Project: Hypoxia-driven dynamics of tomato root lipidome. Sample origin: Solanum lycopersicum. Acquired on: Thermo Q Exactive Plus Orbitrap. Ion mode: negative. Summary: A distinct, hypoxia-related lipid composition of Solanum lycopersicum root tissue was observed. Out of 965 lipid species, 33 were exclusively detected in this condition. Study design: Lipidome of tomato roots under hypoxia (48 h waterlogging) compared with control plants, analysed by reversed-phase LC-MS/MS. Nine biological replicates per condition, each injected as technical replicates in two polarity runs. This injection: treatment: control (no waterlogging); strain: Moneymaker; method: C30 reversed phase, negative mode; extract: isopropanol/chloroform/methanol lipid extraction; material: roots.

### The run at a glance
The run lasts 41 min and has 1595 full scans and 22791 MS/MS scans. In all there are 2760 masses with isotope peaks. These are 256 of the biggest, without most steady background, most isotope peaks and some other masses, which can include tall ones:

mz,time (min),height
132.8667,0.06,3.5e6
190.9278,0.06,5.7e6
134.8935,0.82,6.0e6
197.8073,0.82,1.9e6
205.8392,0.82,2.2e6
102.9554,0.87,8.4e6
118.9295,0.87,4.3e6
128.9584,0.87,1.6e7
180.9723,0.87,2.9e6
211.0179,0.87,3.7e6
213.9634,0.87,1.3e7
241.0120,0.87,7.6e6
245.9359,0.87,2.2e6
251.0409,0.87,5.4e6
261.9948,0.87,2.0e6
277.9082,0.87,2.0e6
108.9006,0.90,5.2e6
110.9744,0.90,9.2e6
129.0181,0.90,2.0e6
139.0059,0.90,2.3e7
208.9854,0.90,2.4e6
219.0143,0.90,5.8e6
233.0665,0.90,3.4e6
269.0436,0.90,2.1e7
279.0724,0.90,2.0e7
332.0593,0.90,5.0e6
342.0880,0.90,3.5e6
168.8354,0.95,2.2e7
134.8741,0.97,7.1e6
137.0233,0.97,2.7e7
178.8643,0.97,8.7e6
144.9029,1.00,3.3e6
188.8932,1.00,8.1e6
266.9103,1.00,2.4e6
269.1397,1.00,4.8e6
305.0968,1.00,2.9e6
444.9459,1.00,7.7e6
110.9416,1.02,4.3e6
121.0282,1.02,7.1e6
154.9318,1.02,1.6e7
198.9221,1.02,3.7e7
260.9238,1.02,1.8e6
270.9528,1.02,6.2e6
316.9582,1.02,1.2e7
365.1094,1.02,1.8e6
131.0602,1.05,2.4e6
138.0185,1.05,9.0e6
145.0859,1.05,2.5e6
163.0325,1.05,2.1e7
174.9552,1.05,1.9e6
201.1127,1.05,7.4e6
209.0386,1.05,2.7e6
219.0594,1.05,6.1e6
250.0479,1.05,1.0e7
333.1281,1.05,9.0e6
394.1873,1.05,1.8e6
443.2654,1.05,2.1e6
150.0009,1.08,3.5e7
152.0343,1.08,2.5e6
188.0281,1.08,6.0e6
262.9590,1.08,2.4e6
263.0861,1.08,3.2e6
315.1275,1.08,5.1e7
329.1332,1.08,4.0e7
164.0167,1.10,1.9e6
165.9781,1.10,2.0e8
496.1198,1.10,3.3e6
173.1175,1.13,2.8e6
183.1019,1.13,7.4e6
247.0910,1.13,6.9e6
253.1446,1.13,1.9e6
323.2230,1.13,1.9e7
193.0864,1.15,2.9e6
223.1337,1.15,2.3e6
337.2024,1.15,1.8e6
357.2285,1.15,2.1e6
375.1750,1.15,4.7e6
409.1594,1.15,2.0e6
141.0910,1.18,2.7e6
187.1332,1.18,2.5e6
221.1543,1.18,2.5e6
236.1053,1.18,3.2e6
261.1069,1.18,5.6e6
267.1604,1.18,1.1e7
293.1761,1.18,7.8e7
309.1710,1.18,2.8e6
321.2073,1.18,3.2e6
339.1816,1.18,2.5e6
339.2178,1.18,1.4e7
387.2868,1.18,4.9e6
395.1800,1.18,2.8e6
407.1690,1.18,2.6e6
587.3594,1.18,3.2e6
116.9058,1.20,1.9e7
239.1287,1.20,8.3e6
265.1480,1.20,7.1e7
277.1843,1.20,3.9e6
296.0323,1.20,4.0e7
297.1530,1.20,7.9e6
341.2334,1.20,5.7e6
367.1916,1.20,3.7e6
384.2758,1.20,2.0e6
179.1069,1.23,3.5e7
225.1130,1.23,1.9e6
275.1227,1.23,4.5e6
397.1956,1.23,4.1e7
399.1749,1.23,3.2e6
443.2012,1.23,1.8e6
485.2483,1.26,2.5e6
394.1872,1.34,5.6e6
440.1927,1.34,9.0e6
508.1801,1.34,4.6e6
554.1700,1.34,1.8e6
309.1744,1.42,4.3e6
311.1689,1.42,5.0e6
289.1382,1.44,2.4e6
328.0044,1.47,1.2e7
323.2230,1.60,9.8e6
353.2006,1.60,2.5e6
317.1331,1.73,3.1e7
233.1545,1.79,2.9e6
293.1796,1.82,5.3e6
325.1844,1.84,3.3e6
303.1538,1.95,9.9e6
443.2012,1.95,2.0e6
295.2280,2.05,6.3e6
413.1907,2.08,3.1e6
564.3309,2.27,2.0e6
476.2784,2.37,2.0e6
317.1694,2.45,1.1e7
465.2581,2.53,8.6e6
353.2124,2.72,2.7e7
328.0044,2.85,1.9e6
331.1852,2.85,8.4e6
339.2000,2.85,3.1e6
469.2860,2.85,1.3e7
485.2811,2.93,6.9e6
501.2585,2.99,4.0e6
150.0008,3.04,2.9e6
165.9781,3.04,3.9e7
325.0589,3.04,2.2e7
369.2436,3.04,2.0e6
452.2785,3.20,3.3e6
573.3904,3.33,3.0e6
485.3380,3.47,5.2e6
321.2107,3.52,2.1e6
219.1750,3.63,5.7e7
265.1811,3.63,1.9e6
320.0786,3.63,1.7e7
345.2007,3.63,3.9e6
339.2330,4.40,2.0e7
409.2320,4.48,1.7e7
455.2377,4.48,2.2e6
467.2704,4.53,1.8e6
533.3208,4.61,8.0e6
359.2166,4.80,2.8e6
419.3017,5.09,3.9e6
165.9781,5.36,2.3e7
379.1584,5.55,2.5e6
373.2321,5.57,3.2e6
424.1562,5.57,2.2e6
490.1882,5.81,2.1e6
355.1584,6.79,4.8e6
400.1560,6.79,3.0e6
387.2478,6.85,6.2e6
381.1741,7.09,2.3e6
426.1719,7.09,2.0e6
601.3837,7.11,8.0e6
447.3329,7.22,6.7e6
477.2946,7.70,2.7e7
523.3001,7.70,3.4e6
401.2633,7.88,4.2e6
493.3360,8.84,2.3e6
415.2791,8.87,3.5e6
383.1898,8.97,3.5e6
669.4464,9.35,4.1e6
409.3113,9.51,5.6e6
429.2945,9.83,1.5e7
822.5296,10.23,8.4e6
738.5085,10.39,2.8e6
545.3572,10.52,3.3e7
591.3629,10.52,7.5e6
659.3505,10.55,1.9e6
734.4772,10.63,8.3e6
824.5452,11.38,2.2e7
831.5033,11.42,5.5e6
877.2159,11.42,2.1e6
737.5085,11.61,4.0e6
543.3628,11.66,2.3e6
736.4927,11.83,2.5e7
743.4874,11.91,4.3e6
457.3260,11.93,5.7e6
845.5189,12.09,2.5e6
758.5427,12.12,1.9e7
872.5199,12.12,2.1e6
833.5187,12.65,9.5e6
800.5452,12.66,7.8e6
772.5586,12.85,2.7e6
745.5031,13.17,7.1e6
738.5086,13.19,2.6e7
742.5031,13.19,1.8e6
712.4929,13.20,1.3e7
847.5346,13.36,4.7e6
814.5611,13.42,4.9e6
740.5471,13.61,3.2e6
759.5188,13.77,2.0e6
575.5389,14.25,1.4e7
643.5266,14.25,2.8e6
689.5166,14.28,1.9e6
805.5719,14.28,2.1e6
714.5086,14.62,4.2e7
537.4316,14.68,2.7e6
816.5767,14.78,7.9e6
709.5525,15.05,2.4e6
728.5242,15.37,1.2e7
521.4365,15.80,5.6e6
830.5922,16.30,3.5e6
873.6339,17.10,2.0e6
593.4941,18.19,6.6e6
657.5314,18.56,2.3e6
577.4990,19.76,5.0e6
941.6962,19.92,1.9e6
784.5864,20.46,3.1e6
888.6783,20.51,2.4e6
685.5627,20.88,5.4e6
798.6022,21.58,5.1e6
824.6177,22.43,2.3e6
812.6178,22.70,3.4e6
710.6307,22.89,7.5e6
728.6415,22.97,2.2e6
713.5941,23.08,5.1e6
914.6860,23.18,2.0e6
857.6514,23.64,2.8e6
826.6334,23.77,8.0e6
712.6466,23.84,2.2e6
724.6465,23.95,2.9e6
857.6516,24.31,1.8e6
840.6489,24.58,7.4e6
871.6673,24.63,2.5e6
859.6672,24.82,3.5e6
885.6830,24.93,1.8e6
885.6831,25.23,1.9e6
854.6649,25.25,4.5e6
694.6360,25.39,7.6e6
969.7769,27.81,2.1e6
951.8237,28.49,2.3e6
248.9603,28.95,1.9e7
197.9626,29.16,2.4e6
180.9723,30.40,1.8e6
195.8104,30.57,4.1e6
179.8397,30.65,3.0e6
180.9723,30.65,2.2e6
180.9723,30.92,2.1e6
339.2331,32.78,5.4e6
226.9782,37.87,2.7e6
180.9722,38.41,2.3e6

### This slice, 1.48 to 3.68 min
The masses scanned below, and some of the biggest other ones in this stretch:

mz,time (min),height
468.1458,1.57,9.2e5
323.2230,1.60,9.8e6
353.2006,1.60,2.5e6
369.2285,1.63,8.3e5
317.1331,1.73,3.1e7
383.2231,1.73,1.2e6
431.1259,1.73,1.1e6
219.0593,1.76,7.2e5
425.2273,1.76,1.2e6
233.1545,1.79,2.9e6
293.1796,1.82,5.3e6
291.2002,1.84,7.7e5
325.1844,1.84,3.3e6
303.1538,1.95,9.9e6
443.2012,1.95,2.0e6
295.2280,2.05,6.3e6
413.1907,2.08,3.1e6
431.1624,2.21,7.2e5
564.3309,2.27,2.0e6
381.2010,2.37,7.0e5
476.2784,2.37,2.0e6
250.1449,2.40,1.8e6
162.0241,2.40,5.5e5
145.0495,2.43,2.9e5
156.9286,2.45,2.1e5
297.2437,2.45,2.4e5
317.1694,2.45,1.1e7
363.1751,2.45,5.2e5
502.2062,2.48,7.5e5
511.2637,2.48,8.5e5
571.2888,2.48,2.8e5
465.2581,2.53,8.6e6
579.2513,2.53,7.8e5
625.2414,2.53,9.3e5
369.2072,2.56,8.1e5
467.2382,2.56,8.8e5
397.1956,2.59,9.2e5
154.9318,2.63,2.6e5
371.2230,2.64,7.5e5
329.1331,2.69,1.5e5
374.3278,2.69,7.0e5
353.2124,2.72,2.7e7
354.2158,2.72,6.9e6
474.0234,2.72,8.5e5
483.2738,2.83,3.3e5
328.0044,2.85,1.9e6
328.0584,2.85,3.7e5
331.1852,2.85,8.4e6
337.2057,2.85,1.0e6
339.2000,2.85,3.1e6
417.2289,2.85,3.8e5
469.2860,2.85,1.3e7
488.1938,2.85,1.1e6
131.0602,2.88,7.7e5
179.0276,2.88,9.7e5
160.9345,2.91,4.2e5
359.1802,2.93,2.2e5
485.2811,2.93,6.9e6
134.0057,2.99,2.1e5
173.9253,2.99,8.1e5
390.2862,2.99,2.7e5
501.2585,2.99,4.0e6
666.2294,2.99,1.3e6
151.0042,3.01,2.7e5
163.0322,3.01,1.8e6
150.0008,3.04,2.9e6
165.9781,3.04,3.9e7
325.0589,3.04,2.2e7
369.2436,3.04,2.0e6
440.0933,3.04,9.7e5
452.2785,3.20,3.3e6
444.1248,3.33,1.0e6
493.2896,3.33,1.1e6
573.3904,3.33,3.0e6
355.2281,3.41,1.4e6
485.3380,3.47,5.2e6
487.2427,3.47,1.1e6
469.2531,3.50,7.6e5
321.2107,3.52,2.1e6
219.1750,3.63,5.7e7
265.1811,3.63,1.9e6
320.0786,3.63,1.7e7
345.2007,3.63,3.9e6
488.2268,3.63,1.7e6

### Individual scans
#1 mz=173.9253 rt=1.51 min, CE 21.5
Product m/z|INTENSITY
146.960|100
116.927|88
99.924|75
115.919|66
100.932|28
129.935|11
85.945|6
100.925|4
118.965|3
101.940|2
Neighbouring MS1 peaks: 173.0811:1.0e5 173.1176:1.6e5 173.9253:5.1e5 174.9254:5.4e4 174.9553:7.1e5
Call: Likely inorganic or metal-containing ion.

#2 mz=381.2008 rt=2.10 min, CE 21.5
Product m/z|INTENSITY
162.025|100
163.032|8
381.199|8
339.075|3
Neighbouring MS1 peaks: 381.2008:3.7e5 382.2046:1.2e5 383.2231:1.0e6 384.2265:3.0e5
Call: Ion formula probably C23H29N2OS-.
Assigned peaks: m/z 162.025 C8H6N2S-•; m/z 381.199 C23H29N2OS- (precursor)
Structure candidates for C23H30N2OS [M-H]-, most likely first: 0.15 Cc1ccc2nc(SCc3cc(C(C)(C)C)c(O)c(C(C)(C)C)c3)[nH]c2c1 (in silico); 0.85 none of these

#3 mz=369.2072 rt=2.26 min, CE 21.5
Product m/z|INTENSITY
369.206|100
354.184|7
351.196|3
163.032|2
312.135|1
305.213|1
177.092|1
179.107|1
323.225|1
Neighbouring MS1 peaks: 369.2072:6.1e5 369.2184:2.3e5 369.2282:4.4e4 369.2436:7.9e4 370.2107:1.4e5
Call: Ion C23H29O4-, likely [M-H]- of C23H30O4; structure open.
Assigned peaks: m/z 177.092 C11H13O2-; m/z 179.107 C11H15O2-; m/z 351.196 C23H27O3- loss of H2O; m/z 354.184 C22H26O4-•; m/z 369.206 C23H29O4- (precursor)

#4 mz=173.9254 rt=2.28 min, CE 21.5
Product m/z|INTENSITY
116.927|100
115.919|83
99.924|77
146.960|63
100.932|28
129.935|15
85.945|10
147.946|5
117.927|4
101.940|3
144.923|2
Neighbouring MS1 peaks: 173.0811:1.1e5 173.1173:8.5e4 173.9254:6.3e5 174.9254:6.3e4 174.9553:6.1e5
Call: Likely inorganic or metal-containing ion.

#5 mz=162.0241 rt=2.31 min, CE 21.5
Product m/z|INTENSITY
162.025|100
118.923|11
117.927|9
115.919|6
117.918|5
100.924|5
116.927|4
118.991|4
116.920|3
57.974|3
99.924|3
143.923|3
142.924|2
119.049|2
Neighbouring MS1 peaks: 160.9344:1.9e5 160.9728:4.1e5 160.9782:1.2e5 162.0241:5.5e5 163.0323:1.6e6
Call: Likely inorganic or metal-containing ion.

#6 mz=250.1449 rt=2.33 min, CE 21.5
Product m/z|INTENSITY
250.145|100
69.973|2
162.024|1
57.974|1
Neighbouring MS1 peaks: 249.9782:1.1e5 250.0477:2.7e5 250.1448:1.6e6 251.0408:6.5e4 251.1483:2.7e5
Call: Likely inorganic or metal-containing ion. A better scan would help confirm this.

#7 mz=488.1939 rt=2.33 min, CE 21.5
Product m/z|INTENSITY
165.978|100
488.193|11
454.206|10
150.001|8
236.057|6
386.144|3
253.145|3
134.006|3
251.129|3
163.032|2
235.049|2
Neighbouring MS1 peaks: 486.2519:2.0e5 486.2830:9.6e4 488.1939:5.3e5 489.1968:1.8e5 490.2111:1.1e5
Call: Ion C26H34NO4S2-, likely [M-H]- of C26H35NO4S2; structure open.
Assigned peaks: m/z 150.001 C7H4NOS-; m/z 165.978 C7H4NS2-; m/z 236.057 C12H14NS2-; m/z 454.206 C26H32NO4S- loss of H2S; m/z 488.193 C26H34NO4S2- (precursor)

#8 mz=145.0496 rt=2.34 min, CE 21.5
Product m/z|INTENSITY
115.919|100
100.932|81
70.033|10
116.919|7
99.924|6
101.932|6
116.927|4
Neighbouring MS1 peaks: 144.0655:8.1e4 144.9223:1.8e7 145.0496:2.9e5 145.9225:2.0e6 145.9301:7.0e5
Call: Likely inorganic or metal-containing ion. The spectrum may be mixed.

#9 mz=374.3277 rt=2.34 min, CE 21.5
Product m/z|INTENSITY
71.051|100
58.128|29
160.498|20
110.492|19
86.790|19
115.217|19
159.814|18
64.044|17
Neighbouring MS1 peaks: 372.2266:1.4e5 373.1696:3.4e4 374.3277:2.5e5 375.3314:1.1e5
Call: Ion formula probably C21H44NO4-. Much of the strong signal is not assigned to this ion.

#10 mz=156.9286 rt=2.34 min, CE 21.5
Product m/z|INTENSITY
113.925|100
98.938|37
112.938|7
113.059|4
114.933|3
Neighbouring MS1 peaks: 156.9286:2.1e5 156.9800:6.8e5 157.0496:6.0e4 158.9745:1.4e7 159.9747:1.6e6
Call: Likely inorganic or metal-containing ion. The spectrum may be mixed.

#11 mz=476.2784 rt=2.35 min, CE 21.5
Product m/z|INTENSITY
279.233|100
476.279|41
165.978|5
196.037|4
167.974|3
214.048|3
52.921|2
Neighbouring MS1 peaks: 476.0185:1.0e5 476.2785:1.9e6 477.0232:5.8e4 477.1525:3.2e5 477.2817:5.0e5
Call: Lipid: LPE 18:2 (C23H44NO7P, [M-H]-).
Assigned peaks: m/z 279.233 C18H31O2-; m/z 476.279 C23H43NO7P- (precursor)

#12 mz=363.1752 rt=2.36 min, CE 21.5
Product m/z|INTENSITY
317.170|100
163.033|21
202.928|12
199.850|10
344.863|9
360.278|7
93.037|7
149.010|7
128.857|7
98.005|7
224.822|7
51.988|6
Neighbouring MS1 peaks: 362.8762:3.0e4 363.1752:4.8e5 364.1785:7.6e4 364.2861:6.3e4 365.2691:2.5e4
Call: Precursor loses CH2O2 to 317.170. Tentative formulas, best first: C19H27N2O3S-, score 0.32.

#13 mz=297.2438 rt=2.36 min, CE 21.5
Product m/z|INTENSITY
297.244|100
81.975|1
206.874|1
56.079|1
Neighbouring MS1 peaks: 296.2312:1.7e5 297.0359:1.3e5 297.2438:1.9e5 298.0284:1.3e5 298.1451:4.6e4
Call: The ion is C18H33O3-.

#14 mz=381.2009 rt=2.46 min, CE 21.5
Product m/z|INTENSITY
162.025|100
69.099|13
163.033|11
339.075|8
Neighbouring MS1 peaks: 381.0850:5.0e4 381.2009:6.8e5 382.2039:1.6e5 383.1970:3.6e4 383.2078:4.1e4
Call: Ion formula probably C23H29N2OS-.

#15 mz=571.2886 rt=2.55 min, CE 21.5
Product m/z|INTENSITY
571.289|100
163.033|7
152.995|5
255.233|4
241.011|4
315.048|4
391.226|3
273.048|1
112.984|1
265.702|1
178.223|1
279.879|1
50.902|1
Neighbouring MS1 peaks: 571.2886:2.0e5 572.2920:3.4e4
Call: Level 3: LPI 16:0 | C25H49O12P | [M-H]-.
Assigned peaks: m/z 152.995 C3H6O5P-; m/z 241.011 C6H10O8P-; m/z 255.233 C16H31O2-; m/z 315.048 C9H16O10P-; m/z 391.226 C19H36O6P-; m/z 571.289 C25H48O12P- (precursor)

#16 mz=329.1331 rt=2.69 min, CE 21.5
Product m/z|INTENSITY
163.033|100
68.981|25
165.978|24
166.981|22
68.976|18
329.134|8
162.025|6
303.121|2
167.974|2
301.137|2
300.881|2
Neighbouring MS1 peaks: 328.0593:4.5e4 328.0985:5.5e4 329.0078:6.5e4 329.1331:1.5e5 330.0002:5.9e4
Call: Ion formula probably C18H21N2O2S-.

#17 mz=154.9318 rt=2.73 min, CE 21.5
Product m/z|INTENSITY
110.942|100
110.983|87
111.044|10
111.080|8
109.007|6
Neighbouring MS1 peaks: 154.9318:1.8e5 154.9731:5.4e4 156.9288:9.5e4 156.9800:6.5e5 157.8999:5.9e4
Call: Likely inorganic or metal-containing ion.

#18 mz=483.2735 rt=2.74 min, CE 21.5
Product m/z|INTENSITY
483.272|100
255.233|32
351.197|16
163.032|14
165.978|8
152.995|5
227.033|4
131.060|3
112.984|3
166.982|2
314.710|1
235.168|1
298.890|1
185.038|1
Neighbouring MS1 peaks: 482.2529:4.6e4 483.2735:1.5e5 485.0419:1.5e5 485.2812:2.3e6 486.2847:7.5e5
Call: Lipid: LPG 16:0 (C22H45O9P, [M-H]-).
Assigned peaks: m/z 152.995 C3H6O5P-; m/z 227.033 C6H12O7P-; m/z 255.233 C16H31O2-; m/z 483.272 C22H44O9P- (precursor)

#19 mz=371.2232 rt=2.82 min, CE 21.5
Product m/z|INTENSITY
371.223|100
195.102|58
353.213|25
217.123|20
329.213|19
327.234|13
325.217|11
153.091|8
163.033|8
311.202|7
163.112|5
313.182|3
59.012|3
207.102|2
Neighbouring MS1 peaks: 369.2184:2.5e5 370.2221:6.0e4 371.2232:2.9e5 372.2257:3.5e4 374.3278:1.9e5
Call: The ion is C23H31O4-.
Assigned peaks: m/z 195.102 C11H15O3-; m/z 207.102 C12H15O3-; m/z 217.123 C14H17O2-; m/z 311.202 C21H27O2- loss of C2H4O2; m/z 313.182 C20H25O3- loss of C3H6O; m/z 325.217 C22H29O2- loss of CH2O2; m/z 327.234 C22H31O2- loss of CO2; m/z 353.213 C23H29O3- loss of H2O; m/z 371.223 C23H31O4- (precursor)

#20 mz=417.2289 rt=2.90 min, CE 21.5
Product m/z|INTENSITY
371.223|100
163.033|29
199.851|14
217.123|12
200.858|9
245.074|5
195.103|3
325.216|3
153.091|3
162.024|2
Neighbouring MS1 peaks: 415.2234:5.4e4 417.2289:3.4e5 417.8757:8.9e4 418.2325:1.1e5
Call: The ion is C24H33O6-.
Assigned peaks: m/z 217.123 C14H17O2-; m/z 371.223 C23H31O4- loss of CH2O2

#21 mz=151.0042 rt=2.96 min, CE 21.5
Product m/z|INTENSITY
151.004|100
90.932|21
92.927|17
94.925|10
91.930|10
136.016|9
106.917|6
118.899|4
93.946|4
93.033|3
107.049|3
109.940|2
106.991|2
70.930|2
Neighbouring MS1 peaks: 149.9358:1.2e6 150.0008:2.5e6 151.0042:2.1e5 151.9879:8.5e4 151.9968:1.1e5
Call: Likely inorganic or metal-containing ion.

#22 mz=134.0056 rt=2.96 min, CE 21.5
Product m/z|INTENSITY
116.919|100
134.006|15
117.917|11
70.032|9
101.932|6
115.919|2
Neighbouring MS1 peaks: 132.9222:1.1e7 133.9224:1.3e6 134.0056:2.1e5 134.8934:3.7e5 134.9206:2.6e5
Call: Likely inorganic or metal-containing ion. The spectrum may be mixed.

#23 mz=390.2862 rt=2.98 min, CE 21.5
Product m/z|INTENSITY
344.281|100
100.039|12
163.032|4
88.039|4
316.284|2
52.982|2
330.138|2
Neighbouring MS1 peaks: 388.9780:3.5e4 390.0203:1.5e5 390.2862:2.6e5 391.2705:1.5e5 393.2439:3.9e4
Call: The ion is C20H40NO6-.
Assigned peaks: m/z 344.281 C19H38NO4- loss of CH2O2

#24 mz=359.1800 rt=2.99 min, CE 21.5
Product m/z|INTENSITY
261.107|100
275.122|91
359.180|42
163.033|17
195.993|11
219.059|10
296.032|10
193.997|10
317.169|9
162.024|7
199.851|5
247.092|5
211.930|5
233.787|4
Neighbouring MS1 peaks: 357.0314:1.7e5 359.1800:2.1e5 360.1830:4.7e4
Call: Tentative formulas, best first: C20H27N2O2S-, score 0.21.

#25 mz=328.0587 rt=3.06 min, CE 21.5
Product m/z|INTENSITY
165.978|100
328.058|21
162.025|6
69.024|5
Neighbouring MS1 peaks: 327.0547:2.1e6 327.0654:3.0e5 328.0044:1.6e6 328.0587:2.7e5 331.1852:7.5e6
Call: Ion C16H14N3OS2-, likely [M-H]- of C16H15N3OS2; structure open. The spectrum may be mixed.
Assigned peaks: m/z 165.978 C7H4NS2-; m/z 328.058 C16H14N3OS2- (precursor)

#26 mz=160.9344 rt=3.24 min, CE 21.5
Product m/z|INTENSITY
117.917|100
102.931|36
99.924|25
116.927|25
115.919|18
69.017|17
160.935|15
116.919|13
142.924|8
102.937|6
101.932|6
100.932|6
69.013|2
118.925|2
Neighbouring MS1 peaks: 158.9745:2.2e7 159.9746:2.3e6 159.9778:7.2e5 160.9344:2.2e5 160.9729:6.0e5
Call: Likely inorganic or metal-containing ion. The spectrum may be mixed.

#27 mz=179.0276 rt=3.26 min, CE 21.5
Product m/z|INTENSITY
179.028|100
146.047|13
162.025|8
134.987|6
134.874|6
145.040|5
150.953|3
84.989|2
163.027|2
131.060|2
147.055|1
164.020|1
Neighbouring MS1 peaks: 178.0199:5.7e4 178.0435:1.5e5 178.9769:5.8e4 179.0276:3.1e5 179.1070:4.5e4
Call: Precursor loses H2S to 145.040.

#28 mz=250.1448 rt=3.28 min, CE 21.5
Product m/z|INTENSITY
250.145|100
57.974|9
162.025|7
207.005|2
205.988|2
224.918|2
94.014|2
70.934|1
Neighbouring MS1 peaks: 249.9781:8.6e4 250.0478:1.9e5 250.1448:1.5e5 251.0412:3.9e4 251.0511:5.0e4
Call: Likely inorganic or metal-containing ion. A better scan would help confirm this. The spectrum may be mixed.

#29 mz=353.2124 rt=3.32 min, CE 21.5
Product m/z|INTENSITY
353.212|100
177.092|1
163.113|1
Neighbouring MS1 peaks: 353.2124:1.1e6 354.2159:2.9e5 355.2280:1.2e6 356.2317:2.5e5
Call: Ion C23H29O3-, likely [M-H]- of C23H30O3; structure open. Likely class: Benzene and substituted derivatives.
Assigned peaks: m/z 163.113 C11H15O-; m/z 177.092 C11H13O2-; m/z 353.212 C23H29O3- (precursor)
Structure candidates for C23H30O3 [M-H]-, most likely first: 0.10 Cc1cc(Cc2cc(C)cc(C(C)(C)C=O)c2O)c(O)c(C(C)(C)C)c1 (in silico); 0.09 Cc1cc(C(C)(C)C)cc(Cc2cc(C(C)(C)C)cc(C=O)c2O)c1O; 0.04 Cc1cc(Cc2cc(C=O)cc(C(C)(C)C)c2O)c(O)c(C(C)(C)C)c1 (in silico); 0.03 bis(3-tert-butyl-2-hydroxy-5-methylphenyl)methanone, Cc1cc(C(=O)c2cc(C)cc(C(C)(C)C)c2O)c(O)c(C(C)(C)C)c1; 0.74 none of these

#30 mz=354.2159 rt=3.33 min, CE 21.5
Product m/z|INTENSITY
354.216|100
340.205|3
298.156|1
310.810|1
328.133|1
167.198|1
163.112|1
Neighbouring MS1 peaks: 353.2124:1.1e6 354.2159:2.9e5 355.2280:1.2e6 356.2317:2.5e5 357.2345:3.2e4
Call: The ion is C23H29O3-. What was isolated is the M+1 isotope of that ion.

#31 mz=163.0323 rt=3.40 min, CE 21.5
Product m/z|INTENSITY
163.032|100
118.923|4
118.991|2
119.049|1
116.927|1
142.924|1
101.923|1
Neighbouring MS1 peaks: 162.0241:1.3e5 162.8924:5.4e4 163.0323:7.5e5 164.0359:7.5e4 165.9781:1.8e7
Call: Likely inorganic or metal-containing ion.

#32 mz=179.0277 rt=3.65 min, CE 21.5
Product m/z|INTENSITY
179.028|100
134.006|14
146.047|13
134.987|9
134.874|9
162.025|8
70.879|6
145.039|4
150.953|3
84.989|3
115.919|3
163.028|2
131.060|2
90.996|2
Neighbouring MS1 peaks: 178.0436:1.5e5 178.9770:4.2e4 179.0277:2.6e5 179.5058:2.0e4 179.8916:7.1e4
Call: Precursor loses H2S to 145.039, CH3NO to 134.006.

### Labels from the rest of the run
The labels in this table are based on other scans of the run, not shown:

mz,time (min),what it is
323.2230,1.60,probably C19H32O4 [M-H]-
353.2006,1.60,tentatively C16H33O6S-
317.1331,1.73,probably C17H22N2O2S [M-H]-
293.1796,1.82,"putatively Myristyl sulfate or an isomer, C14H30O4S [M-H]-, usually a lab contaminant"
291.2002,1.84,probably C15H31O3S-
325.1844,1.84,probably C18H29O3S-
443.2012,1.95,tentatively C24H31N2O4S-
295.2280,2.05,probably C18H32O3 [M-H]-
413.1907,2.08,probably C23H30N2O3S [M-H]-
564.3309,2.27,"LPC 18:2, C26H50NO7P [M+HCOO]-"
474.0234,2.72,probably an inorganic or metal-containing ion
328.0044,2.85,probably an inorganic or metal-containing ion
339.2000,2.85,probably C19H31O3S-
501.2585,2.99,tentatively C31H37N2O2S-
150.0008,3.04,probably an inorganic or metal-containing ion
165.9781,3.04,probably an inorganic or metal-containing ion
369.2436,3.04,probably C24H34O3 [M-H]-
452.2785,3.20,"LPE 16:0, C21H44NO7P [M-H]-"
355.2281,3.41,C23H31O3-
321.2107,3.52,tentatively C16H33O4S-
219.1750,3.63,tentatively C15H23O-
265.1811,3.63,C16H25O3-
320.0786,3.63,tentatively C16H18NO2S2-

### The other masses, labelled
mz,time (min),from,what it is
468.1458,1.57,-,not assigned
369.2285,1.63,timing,probably [M+HCOO]- of the molecule that gives 323.2230 (C19H32O4)
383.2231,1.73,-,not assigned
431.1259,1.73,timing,probably [M+CF3COO]- of the molecule that gives 317.1331 (C17H22N2O2S)
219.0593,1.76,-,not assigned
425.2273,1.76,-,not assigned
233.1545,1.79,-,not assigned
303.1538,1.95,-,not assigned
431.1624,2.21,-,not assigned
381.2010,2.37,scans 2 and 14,tentatively C23H29N2OS-
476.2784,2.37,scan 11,"LPE 18:2, C23H44NO7P [M-H]-"
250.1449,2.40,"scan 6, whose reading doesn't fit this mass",not assigned
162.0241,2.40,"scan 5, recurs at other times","probably an inorganic or metal-containing ion (perhaps background, or a peak's tail)"
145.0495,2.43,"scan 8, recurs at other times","probably an inorganic or metal-containing ion (perhaps background, or a peak's tail)"
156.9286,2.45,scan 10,probably an inorganic or metal-containing ion
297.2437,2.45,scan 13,probably C18H33O3-
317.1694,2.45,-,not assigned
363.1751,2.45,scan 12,not assigned
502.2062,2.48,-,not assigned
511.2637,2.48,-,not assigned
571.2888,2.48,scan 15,"LPI 16:0, C25H49O12P [M-H]-"
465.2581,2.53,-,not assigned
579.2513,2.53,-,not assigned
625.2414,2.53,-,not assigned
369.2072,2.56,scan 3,probably C23H30O4 [M-H]-
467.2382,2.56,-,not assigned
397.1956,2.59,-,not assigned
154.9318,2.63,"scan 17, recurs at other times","probably an inorganic or metal-containing ion (perhaps background, or a peak's tail)"
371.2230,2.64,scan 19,C23H31O4-
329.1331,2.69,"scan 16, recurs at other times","tentatively C18H21N2O2S- (perhaps background, or a peak's tail)"
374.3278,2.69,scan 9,tentatively C21H44NO4- (the spectrum may be mixed)
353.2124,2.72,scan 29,probably C23H30O3 [M-H]-
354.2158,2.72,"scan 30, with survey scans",probably an isotope peak of 353.2124
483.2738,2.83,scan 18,"LPG 16:0, C22H45O9P [M-H]-"
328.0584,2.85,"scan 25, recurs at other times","probably C16H15N3OS2 [M-H]- (the spectrum may be mixed) (perhaps background, or a peak's tail)"
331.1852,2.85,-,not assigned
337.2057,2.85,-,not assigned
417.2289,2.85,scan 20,C24H33O6-
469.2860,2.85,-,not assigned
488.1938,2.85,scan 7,probably C26H35NO4S2 [M-H]-
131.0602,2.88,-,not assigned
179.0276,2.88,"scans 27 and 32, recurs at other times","not assigned (perhaps background, or a peak's tail)"
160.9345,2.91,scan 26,probably an inorganic or metal-containing ion
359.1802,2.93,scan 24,not assigned
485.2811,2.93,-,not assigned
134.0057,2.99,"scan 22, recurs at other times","probably an inorganic or metal-containing ion (perhaps background, or a peak's tail)"
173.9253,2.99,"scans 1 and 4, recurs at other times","probably an inorganic or metal-containing ion (perhaps background, or a peak's tail)"
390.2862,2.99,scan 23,C20H40NO6-
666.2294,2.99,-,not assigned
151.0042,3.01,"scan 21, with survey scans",probably an isotope peak of 150.0008
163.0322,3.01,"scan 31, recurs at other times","probably an inorganic or metal-containing ion (perhaps background, or a peak's tail)"
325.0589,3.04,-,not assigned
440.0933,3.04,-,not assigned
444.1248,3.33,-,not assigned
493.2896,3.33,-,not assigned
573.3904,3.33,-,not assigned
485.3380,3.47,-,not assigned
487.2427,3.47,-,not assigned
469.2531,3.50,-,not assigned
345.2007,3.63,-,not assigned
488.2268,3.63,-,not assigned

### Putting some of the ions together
- At 1.60 min, 2 masses probably come from one molecule, C19H32O4: 323.2230 [M-H]- and 369.2285 [M+HCOO]-.
- At 1.73 min, 2 masses probably come from one molecule, C17H22N2O2S: 317.1331 [M-H]- and 431.1259 [M+CF3COO]-.